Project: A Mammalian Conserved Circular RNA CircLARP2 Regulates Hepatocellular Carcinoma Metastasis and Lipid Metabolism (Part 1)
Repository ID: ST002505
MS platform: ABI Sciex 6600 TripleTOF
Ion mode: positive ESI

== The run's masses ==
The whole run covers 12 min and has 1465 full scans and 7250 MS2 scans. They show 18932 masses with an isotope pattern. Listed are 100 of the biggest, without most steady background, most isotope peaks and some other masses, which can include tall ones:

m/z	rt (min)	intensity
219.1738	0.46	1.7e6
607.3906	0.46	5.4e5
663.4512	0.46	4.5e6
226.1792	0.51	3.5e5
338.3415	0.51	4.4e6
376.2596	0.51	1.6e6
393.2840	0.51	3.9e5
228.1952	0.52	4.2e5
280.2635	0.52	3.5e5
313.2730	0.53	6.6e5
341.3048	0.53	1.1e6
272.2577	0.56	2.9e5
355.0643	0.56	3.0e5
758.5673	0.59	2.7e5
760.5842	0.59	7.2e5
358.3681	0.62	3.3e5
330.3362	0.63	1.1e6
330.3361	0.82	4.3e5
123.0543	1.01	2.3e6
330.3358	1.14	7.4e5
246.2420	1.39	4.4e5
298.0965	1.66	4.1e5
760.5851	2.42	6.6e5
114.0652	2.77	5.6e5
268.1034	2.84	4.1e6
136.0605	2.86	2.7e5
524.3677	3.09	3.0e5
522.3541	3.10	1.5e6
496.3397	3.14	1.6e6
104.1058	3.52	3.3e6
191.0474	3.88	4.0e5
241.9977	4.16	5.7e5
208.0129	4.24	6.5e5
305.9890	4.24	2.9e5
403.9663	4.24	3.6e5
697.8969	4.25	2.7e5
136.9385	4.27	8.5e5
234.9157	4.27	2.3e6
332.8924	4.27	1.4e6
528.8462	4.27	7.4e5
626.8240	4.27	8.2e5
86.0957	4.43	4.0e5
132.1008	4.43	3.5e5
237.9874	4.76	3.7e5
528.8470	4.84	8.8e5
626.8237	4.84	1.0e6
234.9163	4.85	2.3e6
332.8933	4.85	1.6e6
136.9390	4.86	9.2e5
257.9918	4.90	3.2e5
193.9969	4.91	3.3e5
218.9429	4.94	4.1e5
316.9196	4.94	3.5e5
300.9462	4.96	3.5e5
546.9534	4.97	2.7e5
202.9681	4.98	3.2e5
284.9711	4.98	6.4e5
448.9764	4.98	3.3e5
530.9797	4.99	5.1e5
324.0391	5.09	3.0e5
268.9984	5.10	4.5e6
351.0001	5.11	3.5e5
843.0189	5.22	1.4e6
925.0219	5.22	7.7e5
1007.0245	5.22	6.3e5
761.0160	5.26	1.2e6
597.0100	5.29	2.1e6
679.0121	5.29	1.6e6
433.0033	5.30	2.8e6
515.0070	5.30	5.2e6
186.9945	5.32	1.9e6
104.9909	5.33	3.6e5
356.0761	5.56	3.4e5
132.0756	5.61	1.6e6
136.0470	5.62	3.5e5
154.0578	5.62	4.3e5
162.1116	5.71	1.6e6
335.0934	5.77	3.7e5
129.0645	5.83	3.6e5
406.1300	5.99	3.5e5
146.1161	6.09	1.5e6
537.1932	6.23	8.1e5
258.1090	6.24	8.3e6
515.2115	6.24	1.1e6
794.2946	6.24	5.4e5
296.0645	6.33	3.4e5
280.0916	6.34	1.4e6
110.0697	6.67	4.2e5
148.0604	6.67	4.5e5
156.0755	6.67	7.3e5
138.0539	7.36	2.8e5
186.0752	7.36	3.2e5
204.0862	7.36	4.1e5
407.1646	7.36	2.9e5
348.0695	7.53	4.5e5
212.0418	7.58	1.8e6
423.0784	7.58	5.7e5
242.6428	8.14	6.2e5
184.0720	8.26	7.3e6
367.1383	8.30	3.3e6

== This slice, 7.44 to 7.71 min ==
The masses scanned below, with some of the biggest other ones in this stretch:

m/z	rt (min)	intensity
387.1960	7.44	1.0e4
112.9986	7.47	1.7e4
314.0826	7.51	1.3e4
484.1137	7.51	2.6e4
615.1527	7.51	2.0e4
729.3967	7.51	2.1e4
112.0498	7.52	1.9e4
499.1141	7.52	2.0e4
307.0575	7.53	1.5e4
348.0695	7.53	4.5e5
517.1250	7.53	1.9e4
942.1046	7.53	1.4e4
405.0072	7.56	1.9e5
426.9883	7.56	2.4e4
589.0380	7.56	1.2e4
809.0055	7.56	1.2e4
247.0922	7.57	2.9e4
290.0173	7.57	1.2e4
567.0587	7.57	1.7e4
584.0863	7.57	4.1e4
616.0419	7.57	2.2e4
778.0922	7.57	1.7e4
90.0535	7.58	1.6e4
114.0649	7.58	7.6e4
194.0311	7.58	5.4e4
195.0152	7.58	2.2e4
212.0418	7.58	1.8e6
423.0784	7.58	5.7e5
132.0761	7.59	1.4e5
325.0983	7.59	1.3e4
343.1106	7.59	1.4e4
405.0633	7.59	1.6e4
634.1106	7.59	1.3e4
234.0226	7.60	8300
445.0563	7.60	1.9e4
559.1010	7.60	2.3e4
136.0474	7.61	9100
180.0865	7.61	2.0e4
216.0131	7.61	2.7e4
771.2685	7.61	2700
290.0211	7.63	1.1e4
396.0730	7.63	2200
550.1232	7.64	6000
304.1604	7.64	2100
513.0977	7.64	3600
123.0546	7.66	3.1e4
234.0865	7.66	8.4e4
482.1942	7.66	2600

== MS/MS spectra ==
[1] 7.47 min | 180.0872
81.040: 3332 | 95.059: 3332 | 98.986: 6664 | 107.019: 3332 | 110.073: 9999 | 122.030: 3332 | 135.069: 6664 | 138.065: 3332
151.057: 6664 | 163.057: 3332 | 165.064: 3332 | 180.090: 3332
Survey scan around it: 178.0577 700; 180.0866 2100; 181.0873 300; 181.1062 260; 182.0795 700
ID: Best ion formula, uncertain: C7H10N5O+. A better scan would help confirm this. Much of the strong signal is not assigned to this ion.

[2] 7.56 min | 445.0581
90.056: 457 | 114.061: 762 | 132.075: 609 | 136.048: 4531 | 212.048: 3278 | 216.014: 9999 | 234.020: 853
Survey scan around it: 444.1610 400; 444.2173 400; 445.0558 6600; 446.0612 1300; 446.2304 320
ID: Best ion formula, uncertain: C8H20N6NaO10P2+. A better scan would help confirm this.
Peak assignments:
- 90.056 C3H8NO2+

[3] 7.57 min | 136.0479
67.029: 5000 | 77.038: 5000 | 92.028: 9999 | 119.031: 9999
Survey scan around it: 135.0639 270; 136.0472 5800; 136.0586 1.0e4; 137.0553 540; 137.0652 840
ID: Comes out with scan 2, which has this ion among its fragments, so it may be a piece broken off in the ion source. Going by this scan only: The ion is C4H7N3NaO+. Another ion of the same compound would help confirm this. Much of the strong signal is not assigned to this ion. The spectrum may be mixed.

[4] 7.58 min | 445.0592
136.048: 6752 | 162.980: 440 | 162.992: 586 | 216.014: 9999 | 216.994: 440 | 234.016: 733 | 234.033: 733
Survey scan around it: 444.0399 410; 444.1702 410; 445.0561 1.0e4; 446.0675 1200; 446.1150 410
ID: Best ion formula, uncertain: C8H20N6NaO10P2+. Likely class: Carboxylic acids and derivatives.
Peak assignments:
- 136.048 C4H7N3NaO+

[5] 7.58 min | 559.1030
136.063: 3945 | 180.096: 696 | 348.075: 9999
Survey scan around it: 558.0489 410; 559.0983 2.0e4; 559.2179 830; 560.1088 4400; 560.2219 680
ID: Ranked ion formulas (unconfirmed): C18H25N4NaO13P+, score 0.17.

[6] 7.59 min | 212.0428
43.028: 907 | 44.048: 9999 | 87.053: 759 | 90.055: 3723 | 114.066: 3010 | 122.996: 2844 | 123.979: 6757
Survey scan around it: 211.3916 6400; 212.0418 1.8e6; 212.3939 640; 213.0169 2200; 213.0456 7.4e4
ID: [M+H]+, C4H10N3O5P, CN(CC(=O)O)C(=N)NP(=O)(O)O, Phosphocreatine [level 2] No standard was run, so an isomer is possible. Belongs to Organic acids and derivatives > Carboxylic acids and derivatives.
Peak assignments:
- 123.979 CH3NO4P+ (loss of C3H8N2O)
- 114.066 C4H8N3O+ (loss of H3PO4)
- 90.055 C3H8NO2+
- 44.048 C2H6N+

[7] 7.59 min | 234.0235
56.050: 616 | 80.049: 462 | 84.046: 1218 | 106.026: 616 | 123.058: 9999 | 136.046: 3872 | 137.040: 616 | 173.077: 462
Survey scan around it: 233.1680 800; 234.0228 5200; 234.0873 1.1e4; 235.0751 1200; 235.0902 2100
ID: Comes out with scan 6, and the two masses fit one molecule, C4H10N3O5P, as [M+H]+ there and [M+Na]+ here. That would make the ion C4H10N3NaO5P+.

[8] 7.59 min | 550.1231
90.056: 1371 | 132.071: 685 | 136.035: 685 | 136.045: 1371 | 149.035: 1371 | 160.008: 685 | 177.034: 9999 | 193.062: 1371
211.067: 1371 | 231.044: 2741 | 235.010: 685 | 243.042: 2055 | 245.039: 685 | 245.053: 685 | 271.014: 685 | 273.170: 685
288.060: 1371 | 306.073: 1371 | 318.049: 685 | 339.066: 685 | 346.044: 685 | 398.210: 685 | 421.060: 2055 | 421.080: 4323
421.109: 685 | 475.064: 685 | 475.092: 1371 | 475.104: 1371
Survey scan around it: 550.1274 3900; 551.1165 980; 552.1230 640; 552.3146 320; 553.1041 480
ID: Losses from the precursor: C2H5NO2 to 475.092, C5H7NO3 to 421.080. Low-mass fragments fit 90.056 C3H8NO2+.

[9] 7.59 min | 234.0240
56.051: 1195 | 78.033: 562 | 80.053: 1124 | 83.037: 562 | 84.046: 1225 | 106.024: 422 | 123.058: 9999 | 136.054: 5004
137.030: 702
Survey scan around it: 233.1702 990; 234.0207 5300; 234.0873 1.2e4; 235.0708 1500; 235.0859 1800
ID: Elutes with scan 6, and the two masses fit one molecule, C4H10N3O5P, as [M+H]+ there and [M+Na]+ here. That would make the ion C4H10N3NaO5P+.

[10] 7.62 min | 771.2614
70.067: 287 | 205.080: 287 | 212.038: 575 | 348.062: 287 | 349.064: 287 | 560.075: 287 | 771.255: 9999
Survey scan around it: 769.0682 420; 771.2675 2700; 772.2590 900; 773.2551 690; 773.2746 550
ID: [M+Na]+ of C28H48N2O21; a weak lead is beta-Galp-(1->4)-GlcpNAc-(1->6)-Galp-(1->4)-GlcpNAc, CC(=O)NC1C(O)OC(CO)C(OC2OC(COC3OC(CO)C(OC4OC(CO)C(O)C(O)C4O)C(O)C3NC(C)=O)C(O)C(O)C2O)C1O or something close to it. Likely class: Organooxygen compounds. Another ion of the same compound would help confirm this.
Peak assignments:
- 771.255 precursor
- 560.075 C17H22NO20+
- 212.038 C5H10NO8+
- 205.080 C5H14N2NaO5+

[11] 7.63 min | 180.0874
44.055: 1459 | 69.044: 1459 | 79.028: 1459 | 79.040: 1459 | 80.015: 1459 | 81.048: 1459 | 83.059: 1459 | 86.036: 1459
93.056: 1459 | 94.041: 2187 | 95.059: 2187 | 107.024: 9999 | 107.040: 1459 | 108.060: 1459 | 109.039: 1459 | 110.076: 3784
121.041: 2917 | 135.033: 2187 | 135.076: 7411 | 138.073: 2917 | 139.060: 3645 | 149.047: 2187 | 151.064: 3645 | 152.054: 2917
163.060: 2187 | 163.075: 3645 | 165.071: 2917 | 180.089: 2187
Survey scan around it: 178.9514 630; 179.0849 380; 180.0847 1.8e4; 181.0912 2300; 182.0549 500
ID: Best ion formula, uncertain: C7H10N5O+. A better scan would help confirm this. Much of the strong signal is not assigned to this ion.

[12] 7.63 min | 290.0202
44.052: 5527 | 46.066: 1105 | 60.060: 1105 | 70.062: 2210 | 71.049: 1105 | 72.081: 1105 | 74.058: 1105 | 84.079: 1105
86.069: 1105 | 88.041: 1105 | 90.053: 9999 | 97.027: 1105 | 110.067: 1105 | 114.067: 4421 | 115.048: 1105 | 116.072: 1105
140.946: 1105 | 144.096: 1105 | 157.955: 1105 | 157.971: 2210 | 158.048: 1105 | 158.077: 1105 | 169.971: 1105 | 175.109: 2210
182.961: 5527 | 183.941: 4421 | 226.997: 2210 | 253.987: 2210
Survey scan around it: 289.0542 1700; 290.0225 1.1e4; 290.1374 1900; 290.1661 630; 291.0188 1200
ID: Low-mass fragments fit 88.041 C3H6NO2+, 84.079 C5H10N+, 72.081 C4H10N+, 46.066 C2H8N+.

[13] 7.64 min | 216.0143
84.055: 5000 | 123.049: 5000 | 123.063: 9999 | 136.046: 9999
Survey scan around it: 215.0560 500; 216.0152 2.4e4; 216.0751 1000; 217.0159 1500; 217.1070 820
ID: Comes out with scan 2, which has this ion among its fragments, so it may be a piece formed before the scan. Going by this scan only: The ion is C4H8N3NaO4P+. Another ion of the same compound would help confirm this. Much of the strong signal is not assigned to this ion.

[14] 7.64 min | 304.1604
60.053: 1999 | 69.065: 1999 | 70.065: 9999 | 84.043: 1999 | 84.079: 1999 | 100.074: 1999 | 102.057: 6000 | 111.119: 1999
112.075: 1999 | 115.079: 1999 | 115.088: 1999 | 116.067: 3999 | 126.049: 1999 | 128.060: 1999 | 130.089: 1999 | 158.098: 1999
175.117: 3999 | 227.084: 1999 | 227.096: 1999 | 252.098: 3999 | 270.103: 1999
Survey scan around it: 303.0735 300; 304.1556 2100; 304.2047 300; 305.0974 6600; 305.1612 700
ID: Best ion formula, uncertain: C11H22N5O5+. A better scan would help confirm this.

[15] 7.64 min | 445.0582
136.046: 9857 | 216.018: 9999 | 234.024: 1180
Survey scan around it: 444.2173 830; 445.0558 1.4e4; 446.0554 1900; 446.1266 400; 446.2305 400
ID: Best ion formula, uncertain: C8H20N6NaO10P2+. Likely class: Carboxylic acids and derivatives.

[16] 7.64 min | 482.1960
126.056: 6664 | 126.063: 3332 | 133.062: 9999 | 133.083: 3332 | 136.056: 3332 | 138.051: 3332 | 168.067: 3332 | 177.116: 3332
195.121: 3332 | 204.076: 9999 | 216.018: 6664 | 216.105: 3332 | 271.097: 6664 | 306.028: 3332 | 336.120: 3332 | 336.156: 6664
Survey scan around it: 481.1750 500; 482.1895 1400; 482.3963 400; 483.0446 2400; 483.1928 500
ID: Likely formula C18H31N3O12 ([M+H]+, ion C18H32N3O12+). A better scan would help confirm this.
Peak assignments:
- 336.156 C16H22N3O5+
- 336.120 C15H18N3O6+
- 271.097 C16H15O4+
- 204.076 C10H10N3O2+
- 195.121 C8H19O5+
- 133.062 C4H9N2O3+
Candidates for C18H31N3O12 [M+H]+, with the chance of each:
- CC(=O)NC1C(NC(=O)CC(N)C(=O)O)OC(COC2OC(C)C(O)C(O)C2O)C(O)C1O: 27%
- CC(=O)NC1C(O)C(O)C(CO)OC1N(C(CC(N)=O)C(=O)O)C1OC(C)C(O)C(O)C1O: 3%
- none of these: 70%

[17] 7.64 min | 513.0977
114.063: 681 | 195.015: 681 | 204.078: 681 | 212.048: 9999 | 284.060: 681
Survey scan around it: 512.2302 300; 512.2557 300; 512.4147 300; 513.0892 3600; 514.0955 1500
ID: Ranked ion formulas (unconfirmed): C17H23N4NaO11P+, score 0.09.

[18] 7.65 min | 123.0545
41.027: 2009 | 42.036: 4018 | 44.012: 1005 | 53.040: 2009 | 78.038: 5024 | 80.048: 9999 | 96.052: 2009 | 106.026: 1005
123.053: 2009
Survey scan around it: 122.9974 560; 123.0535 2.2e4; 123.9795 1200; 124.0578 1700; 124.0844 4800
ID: The ion is C6H7N2O+. A better scan would help confirm this.

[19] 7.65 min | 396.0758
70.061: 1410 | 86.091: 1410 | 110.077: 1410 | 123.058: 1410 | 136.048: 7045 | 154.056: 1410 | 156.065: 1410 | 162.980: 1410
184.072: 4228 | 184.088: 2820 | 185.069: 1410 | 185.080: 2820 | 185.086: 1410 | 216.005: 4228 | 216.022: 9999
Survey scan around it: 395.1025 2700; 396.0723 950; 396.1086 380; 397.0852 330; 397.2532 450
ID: Unknown.

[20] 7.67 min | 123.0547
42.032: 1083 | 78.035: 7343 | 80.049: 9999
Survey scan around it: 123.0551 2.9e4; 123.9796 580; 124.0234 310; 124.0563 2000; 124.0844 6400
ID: [M+H]+ of C6H6N2O; best candidate, uncertain: Nicotinamide, NC(=O)c1cccnc1.
Peak assignments:
- 80.049 C5H6N+ (loss of HNCO)
- 42.032 C2H4N+ (loss of C4H3NO)
Candidates for C6H6N2O [M+H]+, with the chance of each:
- Nicotinamide, NC(=O)c1cccnc1: 63%
- 4,5-dihydro-1H-pyrrolo[3,4-b]pyrrol-6-one, O=C1NCc2cc[nH]c21: 7%
- Isonicotinamide, NC(=O)c1ccncc1: 3%
- none of these: 27%

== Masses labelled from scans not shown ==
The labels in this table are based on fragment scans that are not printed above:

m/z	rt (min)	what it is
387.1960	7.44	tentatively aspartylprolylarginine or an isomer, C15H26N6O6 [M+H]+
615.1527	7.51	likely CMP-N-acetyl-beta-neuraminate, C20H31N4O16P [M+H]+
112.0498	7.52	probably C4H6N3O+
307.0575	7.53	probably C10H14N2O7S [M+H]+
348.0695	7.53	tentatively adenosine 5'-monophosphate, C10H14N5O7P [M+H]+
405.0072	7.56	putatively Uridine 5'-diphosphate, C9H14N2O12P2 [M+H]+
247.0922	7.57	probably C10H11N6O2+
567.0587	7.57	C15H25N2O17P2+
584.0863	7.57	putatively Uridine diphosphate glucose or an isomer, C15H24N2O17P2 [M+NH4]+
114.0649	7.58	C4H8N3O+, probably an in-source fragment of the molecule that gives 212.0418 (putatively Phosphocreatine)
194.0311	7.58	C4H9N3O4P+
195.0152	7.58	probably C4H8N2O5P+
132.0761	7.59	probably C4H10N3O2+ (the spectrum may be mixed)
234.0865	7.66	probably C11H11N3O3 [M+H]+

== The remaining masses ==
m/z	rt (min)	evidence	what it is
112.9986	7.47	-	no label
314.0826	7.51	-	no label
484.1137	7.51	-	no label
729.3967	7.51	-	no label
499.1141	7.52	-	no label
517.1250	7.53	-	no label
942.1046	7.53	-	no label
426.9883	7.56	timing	probably [M+Na]+ of the molecule that gives 405.0072 (putatively Uridine 5'-diphosphate)
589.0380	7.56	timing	probably [M+Na]+ of the molecule that gives 584.0863 (putatively Uridine diphosphate glucose or an isomer)
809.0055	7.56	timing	probably [2M+H]+ of the molecule that gives 405.0072 (putatively Uridine 5'-diphosphate)
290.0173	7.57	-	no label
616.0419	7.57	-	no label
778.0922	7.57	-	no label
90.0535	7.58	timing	probably an in-source fragment of the molecule that gives 212.0418 (putatively Phosphocreatine)
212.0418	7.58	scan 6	putatively Phosphocreatine, C4H10N3O5P [M+H]+
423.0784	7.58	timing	probably [2M+H]+ of the molecule that gives 212.0418 (putatively Phosphocreatine)
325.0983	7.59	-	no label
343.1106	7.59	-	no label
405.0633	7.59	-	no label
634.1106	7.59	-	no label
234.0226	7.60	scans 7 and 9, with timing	probably [M+Na]+ of the molecule that gives 212.0418 (putatively Phosphocreatine)
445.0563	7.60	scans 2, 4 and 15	tentatively C8H20N6NaO10P2+
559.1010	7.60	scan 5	no label
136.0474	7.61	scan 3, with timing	C4H7N3NaO+, probably an in-source fragment of the molecule that gives 445.0563 (tentatively C8H20N6NaO10P2+)
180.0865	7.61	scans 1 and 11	tentatively C7H10N5O+ (the spectrum may be mixed)
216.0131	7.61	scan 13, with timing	C4H8N3NaO4P+, probably an in-source fragment of the molecule that gives 445.0563 (tentatively C8H20N6NaO10P2+)
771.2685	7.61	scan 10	tentatively beta-Galp-(1->4)-GlcpNAc-(1->6)-Galp-(1->4)-GlcpNAc or an isomer, C28H48N2O21 [M+Na]+
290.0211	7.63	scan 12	no label
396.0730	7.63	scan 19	no label
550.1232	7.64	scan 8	no label
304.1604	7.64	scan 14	tentatively C11H22N5O5+
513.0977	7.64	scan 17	no label
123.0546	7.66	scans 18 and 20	tentatively Nicotinamide, C6H6N2O [M+H]+
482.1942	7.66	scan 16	probably C18H31N3O12 [M+H]+

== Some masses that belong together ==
- At 7.56 min, 3 masses probably come from one molecule, putatively Uridine 5'-diphosphate (C9H14N2O12P2): 405.0072 [M+H]+, 426.9883 [M+Na]+ and 809.0055 [2M+H]+.
- At 7.57 min, 2 masses probably come from one molecule, putatively Uridine diphosphate glucose or an isomer (C15H24N2O17P2): 584.0863 [M+NH4]+ and 589.0380 [M+Na]+.
- At 7.58 min, 5 masses probably come from one molecule, putatively Phosphocreatine (C4H10N3O5P): 212.0418 [M+H]+, 234.0226 [M+Na]+, 423.0784 [2M+H]+, 90.0535 fragment and 114.0649 fragment.